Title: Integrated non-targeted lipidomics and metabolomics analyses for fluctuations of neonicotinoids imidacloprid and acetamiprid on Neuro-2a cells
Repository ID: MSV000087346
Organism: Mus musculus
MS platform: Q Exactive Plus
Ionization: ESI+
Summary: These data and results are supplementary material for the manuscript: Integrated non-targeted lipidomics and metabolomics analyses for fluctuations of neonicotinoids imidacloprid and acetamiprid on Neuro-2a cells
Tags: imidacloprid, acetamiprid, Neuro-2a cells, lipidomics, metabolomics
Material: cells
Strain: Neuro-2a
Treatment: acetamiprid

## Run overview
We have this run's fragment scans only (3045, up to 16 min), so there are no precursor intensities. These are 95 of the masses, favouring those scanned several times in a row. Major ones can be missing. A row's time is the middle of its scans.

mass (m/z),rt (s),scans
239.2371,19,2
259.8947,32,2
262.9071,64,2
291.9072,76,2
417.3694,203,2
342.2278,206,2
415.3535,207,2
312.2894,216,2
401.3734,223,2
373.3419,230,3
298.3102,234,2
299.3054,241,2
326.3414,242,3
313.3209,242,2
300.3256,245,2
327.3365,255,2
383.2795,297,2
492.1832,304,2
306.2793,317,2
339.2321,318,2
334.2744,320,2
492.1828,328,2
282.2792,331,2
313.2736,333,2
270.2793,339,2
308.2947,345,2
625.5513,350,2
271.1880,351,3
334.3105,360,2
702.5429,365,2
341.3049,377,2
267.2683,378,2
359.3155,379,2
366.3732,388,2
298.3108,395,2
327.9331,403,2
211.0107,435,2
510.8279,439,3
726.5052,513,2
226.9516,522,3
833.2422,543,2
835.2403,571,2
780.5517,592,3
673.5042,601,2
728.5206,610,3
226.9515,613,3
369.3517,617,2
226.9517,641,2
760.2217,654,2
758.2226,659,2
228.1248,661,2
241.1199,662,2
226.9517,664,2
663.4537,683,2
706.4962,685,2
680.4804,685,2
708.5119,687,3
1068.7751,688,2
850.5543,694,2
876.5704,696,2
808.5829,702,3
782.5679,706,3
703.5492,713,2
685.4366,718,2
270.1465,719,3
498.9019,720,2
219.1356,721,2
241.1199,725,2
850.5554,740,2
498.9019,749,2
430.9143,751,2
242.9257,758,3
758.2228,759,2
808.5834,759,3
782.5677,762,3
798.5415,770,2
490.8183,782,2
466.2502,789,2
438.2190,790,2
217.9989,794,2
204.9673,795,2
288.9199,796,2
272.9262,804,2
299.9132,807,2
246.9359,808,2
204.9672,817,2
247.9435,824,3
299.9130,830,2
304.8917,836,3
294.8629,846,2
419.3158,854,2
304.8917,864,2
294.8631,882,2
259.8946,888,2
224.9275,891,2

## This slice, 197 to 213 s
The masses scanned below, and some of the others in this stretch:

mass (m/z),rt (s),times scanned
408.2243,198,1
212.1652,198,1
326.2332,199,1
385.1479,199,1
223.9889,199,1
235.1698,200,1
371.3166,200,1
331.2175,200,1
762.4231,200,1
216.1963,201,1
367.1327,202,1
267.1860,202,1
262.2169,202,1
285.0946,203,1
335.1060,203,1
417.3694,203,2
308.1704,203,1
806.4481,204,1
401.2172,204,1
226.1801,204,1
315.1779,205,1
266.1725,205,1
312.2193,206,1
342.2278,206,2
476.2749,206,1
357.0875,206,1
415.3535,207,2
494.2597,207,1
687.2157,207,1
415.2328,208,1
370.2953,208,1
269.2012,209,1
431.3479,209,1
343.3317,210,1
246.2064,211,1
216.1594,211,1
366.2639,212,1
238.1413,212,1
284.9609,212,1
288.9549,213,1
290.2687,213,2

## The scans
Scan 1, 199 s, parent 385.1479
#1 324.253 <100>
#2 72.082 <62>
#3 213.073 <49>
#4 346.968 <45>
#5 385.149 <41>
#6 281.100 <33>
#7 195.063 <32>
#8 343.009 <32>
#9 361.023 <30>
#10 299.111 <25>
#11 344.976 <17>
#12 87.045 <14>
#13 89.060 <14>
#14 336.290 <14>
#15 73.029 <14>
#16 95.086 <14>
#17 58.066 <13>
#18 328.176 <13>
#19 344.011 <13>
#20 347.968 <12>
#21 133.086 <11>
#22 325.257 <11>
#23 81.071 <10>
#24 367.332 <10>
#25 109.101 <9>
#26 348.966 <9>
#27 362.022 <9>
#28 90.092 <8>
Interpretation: The ion is C16H26NaO9+. A better scan would help confirm this. Much of the strong signal is not assigned to this ion.

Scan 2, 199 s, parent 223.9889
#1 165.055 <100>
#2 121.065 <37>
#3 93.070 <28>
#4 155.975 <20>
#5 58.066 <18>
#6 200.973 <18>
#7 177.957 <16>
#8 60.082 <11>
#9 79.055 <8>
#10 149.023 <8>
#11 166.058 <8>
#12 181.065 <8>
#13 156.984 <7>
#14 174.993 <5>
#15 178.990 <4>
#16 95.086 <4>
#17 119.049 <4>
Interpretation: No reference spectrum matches. Formula: undetermined.

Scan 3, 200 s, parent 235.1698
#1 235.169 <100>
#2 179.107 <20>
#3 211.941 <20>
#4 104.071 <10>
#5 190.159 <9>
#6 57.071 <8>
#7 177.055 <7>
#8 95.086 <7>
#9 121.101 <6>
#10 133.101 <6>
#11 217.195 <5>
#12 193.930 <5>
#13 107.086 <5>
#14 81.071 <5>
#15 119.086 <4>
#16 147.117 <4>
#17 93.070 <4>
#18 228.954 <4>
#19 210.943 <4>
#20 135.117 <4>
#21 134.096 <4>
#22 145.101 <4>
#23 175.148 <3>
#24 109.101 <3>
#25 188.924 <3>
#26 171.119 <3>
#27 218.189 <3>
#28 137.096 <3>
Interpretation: The ion is C15H23O2+. (p = 0.99).
Peak formulas, by exact mass: 57.071 C4H9+; 81.071 C6H9+; 93.070 C7H9+; 95.086 C7H11+; 107.086 C8H11+; 109.101 C8H13+; 119.086 C9H11+; 121.101 C9H13+; 133.101 C10H13+; 135.117 C10H15+; 137.096 C9H13O+; 145.101 C11H13+; 147.117 C11H15+; 175.148 C13H19+; 179.107 C11H15O2+; 235.169 C15H23O2+ precursor

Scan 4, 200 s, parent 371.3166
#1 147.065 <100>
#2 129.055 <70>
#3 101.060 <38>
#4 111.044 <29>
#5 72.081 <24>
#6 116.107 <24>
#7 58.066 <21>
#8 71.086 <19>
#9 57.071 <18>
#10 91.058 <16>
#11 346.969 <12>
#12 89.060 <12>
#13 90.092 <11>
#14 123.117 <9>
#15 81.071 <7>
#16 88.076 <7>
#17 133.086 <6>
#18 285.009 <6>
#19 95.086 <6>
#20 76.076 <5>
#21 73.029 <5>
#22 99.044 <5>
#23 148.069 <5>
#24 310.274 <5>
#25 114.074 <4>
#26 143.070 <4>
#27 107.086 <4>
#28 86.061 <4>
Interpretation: [M+H]+ of C22H42O4; probably Di(2-ethylhexyl) adipate, CCCCC(CC)COC(=O)CCCCC(=O)OCC(CC)CCCC or a near isomer. (p = 0.83).
Chance of each structure for C22H42O4 [M+H]+: Di(2-ethylhexyl) adipate, CCCCC(CC)COC(=O)CCCCC(=O)OCC(CC)CCCC: 0.41; not listed: 0.59
Peak formulas, by exact mass: 57.071 C4H9+; 71.086 C5H11+; 73.029 C3H5O2+; 81.071 C6H9+; 95.086 C7H11+; 99.044 C5H7O2+; 101.060 C5H9O2+; 107.086 C8H11+; 111.044 C6H7O2+; 123.117 C9H15+; 129.055 C6H9O3+; 143.070 C7H11O3+; 147.065 C6H11O4+

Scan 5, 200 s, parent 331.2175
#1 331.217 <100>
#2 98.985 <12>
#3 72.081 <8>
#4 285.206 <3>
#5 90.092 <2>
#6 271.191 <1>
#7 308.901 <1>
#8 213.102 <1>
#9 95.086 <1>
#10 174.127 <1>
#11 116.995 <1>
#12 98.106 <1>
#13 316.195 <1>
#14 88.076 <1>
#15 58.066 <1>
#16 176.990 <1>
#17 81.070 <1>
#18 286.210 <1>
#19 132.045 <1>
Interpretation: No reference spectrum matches. Formula: undetermined. Small ions: 95.086 C7H11+, 90.092 C4H12NO+, 88.076 C4H10NO+, 72.081 C4H10N+.

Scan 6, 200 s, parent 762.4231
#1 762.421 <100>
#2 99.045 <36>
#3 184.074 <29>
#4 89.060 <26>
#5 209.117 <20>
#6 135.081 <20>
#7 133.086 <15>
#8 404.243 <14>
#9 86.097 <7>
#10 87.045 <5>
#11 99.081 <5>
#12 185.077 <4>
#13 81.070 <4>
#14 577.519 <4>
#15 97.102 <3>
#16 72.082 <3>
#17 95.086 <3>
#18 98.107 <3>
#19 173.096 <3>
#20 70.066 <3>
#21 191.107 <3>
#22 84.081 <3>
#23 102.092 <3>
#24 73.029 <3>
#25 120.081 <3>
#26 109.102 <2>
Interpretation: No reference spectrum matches. Formula: undetermined. Small ions: 135.081 C9H11O+, 133.086 C6H13O3+, 120.081 C8H10N+, 102.092 C5H12NO+, 99.081 C6H11O+, 99.045 C5H7O2+, 97.102 C7H13+, 95.086 C7H11+, 89.060 C4H9O2+, 87.045 C4H7O2+, 86.097 C5H12N+, 84.081 C5H10N+, 81.070 C6H9+, 73.029 C3H5O2+, 72.082 C4H10N+, 70.066 C4H8N+. Commonly read as 133.086 (polyethylene glycol unit), 89.060 (polyethylene glycol unit), though other structures fit.

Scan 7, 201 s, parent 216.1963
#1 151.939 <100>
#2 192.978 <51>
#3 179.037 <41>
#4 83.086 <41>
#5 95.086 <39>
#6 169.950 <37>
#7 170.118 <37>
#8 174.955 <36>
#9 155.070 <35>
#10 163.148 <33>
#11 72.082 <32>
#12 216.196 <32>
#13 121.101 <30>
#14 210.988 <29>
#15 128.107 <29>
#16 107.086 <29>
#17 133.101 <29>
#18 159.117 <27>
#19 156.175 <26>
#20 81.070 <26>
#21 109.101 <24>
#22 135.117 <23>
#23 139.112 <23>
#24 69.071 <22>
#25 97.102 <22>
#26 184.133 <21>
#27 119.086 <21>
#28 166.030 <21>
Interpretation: Ion formula probably C12H26NO2+.

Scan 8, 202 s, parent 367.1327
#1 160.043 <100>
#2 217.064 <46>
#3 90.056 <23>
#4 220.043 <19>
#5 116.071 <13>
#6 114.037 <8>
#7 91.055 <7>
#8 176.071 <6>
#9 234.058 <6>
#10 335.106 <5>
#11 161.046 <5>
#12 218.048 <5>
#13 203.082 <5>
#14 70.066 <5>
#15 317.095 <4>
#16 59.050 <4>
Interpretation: Likely COC(=O)C(NC(=O)Cc1ccccc1)C1NC(C(=O)O)C(C)(C)S1 (C17H22N2O5S, [M+H]+). (p = 0.71).
Chance of each structure for C17H22N2O5S [M+H]+: COC(=O)C(NC(=O)Cc1ccccc1)C1NC(C(=O)O)C(C)(C)S1: 0.71; not listed: 0.29
Peak formulas, by exact mass: 59.050 C3H7O+; 70.066 C4H8N+; 90.056 C3H8NO2+; 91.055 C7H7+ benzyl/tropylium; 114.037 C5H8NS+; 116.071 C5H10NO2+; 160.043 C6H10NO2S+ (piece *C1NC(C(=O)O)C(C)(C)S1); 176.071 C10H10NO2+; 203.082 C11H11N2O2+; 217.064 C8H13N2O3S+; 220.043 C11H10NO2S+; 234.058 C12H12NO2S+; 317.095 C16H17N2O3S+; 335.106 C16H19N2O4S+

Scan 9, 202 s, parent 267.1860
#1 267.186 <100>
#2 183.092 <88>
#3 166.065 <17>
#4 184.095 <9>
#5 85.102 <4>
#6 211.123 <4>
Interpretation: Ion formula probably C18H23N2+. (p = 0.53).
Chance of each structure for C18H22N2 [M+H]+: CC(C)CC(C)N=C1C=CC(=Nc2ccccc2)C=C1: 0.08; CCC(C)C(C)N=C1C=CC(=Nc2ccccc2)C=C1: 0.04; not listed: 0.88
Peak formulas, by exact mass: 85.102 C6H13+; 166.065 C12H8N+; 183.092 C12H11N2+; 211.123 C14H15N2+; 267.186 C18H23N2+ precursor

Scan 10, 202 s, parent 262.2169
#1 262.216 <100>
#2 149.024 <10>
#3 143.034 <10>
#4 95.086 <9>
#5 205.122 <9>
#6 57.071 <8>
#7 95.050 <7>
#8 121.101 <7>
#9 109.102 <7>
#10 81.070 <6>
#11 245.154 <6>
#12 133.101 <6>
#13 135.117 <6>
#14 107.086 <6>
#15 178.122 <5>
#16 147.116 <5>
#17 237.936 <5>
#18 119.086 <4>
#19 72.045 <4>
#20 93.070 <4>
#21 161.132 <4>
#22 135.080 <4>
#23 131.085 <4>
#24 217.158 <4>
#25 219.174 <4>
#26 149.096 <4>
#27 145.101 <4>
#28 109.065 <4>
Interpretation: Ion formula probably C17H28NO+. A better scan would help confirm this. (p = 0.76).
Peak formulas, by exact mass: 57.071 C4H9+; 72.045 C3H6NO+; 81.070 C6H9+; 93.070 C7H9+; 95.050 C6H7O+; 95.086 C7H11+; 107.086 C8H11+; 109.065 C7H9O+; 109.102 C8H13+; 119.086 C9H11+; 121.101 C9H13+; 131.085 C10H11+; 133.101 C10H13+; 135.080 C9H11O+; 135.117 C10H15+; 145.101 C11H13+; 147.116 C11H15+; 149.096 C10H13O+; 161.132 C12H17+; 178.122 C11H16NO+; 262.216 C17H28NO+ precursor

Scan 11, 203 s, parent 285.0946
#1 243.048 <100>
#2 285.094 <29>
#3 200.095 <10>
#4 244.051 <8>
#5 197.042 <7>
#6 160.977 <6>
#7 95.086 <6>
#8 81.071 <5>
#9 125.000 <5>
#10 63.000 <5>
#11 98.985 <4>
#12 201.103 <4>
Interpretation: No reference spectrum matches. Formula candidates: C17H17O2S+ 0.26; C11H18NaO7+ 0.15. Losses from the precursor: C3H6 to 243.048. Small ions: 95.086 C7H11+.

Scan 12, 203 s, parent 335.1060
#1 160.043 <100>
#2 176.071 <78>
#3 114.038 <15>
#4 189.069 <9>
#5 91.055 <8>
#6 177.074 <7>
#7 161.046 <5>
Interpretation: C16H18N2O4S, seen as [M+H]+. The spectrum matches Penicillin G, CC1(C)SC2C(NC(=O)Cc3ccccc3)C(=O)N2C1C(=O)O (MSI level 2). Compound class: Organic acids and derivatives > Carboxylic acids and derivatives.
Peak formulas, by exact mass: 91.055 C7H7+ benzyl/tropylium; 114.038 C5H8NS+; 160.043 C6H10NO2S+; 176.071 C10H10NO2+; 189.069 C7H13N2O2S+

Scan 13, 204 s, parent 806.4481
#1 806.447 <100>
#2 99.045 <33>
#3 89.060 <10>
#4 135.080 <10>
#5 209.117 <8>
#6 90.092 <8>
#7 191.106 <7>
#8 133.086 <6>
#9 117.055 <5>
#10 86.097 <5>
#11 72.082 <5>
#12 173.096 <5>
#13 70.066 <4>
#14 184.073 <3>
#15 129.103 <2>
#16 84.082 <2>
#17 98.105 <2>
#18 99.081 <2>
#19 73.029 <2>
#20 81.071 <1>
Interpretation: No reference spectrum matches. Formula: undetermined. Small ions: 129.103 C6H13N2O+, 117.055 C5H9O3+, 99.081 C6H11O+, 99.045 C5H7O2+, 90.092 C4H12NO+, 89.060 C4H9O2+, 86.097 C5H12N+, 84.082 C5H10N+, 73.029 C3H5O2+, 72.082 C4H10N+, 70.066 C4H8N+. Commonly read as 89.060 (polyethylene glycol unit), though other structures fit.

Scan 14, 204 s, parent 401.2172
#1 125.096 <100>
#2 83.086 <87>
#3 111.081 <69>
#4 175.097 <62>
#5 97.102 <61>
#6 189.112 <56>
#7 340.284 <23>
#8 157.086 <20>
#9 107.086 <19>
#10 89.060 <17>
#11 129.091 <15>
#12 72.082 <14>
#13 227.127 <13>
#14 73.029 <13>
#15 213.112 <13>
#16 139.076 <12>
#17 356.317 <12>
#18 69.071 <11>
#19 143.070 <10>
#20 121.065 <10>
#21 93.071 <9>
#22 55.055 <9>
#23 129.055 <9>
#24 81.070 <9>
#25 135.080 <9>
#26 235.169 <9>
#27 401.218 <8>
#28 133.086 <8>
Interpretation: Ion formula probably C20H33O8+. (p = 0.70).
Peak formulas, by exact mass: 55.055 C4H7+; 69.071 C5H9+; 73.029 C3H5O2+; 81.070 C6H9+; 83.086 C6H11+; 89.060 C4H9O2+; 93.071 C7H9+; 97.102 C7H13+; 107.086 C8H11+; 111.081 C7H11O+; 121.065 C8H9O+; 125.096 C8H13O+; 129.055 C6H9O3+; 129.091 C7H13O2+; 133.086 C6H13O3+; 135.080 C9H11O+; 139.076 C8H11O2+; 143.070 C7H11O3+; 157.086 C8H13O3+; 175.097 C8H15O4+; 189.112 C9H17O4+; 213.112 C11H17O4+; 235.169 C15H23O2+; 401.218 C20H33O8+ precursor

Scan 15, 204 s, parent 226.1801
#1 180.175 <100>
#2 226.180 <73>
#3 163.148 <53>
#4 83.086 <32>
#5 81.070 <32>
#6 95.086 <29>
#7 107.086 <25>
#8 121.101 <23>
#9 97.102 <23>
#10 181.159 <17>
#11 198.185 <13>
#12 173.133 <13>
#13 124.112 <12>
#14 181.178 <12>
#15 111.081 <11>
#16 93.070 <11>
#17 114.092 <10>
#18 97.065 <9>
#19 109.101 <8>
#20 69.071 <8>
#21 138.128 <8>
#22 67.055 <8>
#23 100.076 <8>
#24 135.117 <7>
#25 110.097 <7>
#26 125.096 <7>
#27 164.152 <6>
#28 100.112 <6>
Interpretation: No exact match. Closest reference: Brassylic acid, O=C(O)CCCCCCCCCCCC(=O)O ([M+H-H2O]+ 227.1642), shifted by -0.9840 (+HN -O). That gives C13H24NO2+. The scaffold is a hypothesis.
Peak formulas, by exact mass: 81.070 C6H9+; 83.086 C6H11+; 93.070 C7H9+; 95.086 C7H11+; 97.065 C6H9O+; 97.102 C7H13+; 100.076 C5H10NO+; 107.086 C8H11+; 109.101 C8H13+; 110.097 C7H12N+; 111.081 C7H11O+; 114.092 C6H12NO+; 121.101 C9H13+; 124.112 C8H14N+; 125.096 C8H13O+; 135.117 C10H15+; 138.128 C9H16N+; 163.148 C12H19+; 173.133 C13H17+; 180.175 C12H22N+; 181.159 C12H21O+; 226.180 C13H24NO2+ precursor

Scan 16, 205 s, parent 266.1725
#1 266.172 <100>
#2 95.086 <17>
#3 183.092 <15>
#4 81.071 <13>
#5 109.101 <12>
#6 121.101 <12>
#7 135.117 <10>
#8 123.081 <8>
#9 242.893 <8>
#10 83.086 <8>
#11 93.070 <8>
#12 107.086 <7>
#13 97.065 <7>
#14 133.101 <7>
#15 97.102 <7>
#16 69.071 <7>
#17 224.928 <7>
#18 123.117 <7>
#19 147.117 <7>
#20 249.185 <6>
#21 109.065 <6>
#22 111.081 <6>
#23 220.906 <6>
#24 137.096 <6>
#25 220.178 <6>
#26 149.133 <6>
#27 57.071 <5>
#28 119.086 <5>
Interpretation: Ion C13H25NNaO3+, likely [M+Na]+ of C13H25NO3; structure open. Another ion of the same compound would help confirm this. (p = 0.74).
Peak formulas, by exact mass: 57.071 C4H9+; 69.071 C5H9+; 81.071 C6H9+; 83.086 C6H11+; 93.070 C7H9+; 95.086 C7H11+; 97.065 C6H9O+; 97.102 C7H13+; 107.086 C8H11+; 109.065 C7H9O+; 109.101 C8H13+; 111.081 C7H11O+; 119.086 C9H11+; 121.101 C9H13+; 123.081 C8H11O+; 123.117 C9H15+; 133.101 C10H13+; 135.117 C10H15+; 137.096 C9H13O+; 147.117 C11H15+; 149.133 C11H17+; 266.172 C13H25NNaO3+ precursor

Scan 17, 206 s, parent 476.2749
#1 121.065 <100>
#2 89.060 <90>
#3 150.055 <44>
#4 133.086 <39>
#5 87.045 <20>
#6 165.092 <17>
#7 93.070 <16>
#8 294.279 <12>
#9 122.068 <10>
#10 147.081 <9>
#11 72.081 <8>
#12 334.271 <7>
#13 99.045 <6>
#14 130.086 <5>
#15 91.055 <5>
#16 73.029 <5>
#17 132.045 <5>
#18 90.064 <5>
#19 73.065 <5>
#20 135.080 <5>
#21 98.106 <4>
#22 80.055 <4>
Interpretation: Ion formula probably C21H44NNaO7P+. The call may need more than this one scan. (p = 0.53).
Peak formulas, by exact mass: 72.081 C4H10N+; 73.029 C3H5O2+; 73.065 C4H9O+; 87.045 C4H7O2+; 89.060 C4H9O2+; 91.055 C7H7+; 93.070 C7H9+; 99.045 C5H7O2+; 121.065 C8H9O+; 130.086 C6H12NO2+; 132.045 C8H6NO+; 133.086 C6H13O3+; 135.080 C9H11O+; 147.081 C10H11O+; 150.055 C8H8NO2+; 165.092 C10H13O2+; 294.279 C19H36NO+

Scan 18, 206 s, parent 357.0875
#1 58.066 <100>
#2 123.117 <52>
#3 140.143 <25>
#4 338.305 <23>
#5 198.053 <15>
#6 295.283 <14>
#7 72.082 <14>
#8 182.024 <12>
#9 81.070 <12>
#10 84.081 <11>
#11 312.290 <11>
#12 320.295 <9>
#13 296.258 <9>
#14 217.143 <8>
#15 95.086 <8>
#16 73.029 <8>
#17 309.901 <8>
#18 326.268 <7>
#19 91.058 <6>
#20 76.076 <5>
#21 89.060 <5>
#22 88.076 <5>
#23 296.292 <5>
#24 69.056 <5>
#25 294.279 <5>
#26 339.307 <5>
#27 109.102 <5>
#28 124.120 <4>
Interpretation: Comes out with scan 12, and together they fit one molecule, C16H18N2O4S, as [M+H]+ there and [M+Na]+ here. [M+Na]+ of C16H18N2O4S; probably Penicillin G, CC1(C)SC2C(NC(=O)Cc3ccccc3)C(=O)N2C1C(=O)O or a near isomer. (p = 0.84). Class: Peptidomimetics. Another ion of the same compound would help confirm this.
Peak formulas, by exact mass: 58.066 C3H8N+; 72.082 C4H10N+; 73.029 C3H5O2+; 76.076 C3H10NO+; 81.070 C6H9+; 84.081 C5H10N+; 88.076 C4H10NO+; 91.058 C4H11S+; 95.086 C7H11+; 109.102 C8H13+; 123.117 C9H15+; 198.053 C10H9NNaO2+

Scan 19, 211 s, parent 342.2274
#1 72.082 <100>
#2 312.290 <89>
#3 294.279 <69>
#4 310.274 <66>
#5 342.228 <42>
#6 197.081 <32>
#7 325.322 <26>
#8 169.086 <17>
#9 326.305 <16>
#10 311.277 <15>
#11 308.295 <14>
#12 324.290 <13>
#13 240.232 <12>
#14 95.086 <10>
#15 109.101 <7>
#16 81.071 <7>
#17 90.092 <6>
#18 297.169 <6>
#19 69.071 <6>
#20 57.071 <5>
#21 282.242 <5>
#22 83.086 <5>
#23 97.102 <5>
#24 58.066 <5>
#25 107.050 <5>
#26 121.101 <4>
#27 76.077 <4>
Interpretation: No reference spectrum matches. Formula: undetermined. Small ions: 109.101 C8H13+, 95.086 C7H11+, 90.092 C4H12NO+, 81.071 C6H9+, 72.082 C4H10N+, 69.071 C5H9+, 57.071 C4H9+.

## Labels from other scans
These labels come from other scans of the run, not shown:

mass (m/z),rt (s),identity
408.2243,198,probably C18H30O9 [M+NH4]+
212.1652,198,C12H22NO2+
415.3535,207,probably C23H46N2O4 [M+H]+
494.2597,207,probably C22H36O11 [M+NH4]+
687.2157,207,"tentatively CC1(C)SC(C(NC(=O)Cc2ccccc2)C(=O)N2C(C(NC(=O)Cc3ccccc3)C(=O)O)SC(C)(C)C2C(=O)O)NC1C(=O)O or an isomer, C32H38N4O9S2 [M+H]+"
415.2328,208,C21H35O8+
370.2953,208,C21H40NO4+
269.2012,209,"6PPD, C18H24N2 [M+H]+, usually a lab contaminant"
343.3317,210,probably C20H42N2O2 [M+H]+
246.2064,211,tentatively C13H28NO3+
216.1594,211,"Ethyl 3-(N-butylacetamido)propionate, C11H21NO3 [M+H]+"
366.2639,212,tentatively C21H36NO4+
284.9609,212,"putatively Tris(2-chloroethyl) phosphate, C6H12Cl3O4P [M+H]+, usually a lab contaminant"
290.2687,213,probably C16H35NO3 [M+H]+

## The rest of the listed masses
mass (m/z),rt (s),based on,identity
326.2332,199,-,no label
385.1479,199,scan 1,probably C16H26NaO9+ (the spectrum may be mixed)
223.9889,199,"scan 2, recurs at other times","no label (perhaps background, or a peak's tail)"
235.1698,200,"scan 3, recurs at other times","C15H23O2+ (perhaps background, or a peak's tail)"
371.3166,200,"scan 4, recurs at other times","likely Di(2-ethylhexyl) adipate or an isomer, C22H42O4 [M+H]+, usually a lab contaminant (perhaps background, or a peak's tail)"
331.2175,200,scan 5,no label
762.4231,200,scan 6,no label
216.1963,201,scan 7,tentatively C12H26NO2+
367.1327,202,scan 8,"likely COC(=O)C(NC(=O)Cc1ccccc1)C1NC(C(=O)O)C(C)(C)S1, C17H22N2O5S [M+H]+"
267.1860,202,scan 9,tentatively C18H23N2+
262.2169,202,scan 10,tentatively C17H28NO+
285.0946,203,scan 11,no label
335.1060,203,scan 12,"putatively Penicillin G, C16H18N2O4S [M+H]+"
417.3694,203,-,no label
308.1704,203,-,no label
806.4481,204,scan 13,no label
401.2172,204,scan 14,tentatively C20H33O8+
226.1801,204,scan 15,C13H24NO2+
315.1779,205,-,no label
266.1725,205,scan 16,probably C13H25NO3 [M+Na]+
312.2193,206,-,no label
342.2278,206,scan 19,no label
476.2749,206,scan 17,tentatively C21H44NNaO7P+
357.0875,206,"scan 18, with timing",probably [M+Na]+ of the molecule that gives 335.1060 (putatively Penicillin G)
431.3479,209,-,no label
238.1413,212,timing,probably [M+Na]+ of the molecule that gives 216.1594 (Ethyl 3-(N-butylacetamido)propionate)
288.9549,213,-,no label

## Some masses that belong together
- At 203 s, 2 masses probably come from one molecule, putatively Penicillin G (C16H18N2O4S): 335.1060 [M+H]+ and 357.0875 [M+Na]+.
- At 211 s, 2 masses probably come from one molecule, Ethyl 3-(N-butylacetamido)propionate (C11H21NO3): 216.1594 [M+H]+ and 238.1413 [M+Na]+.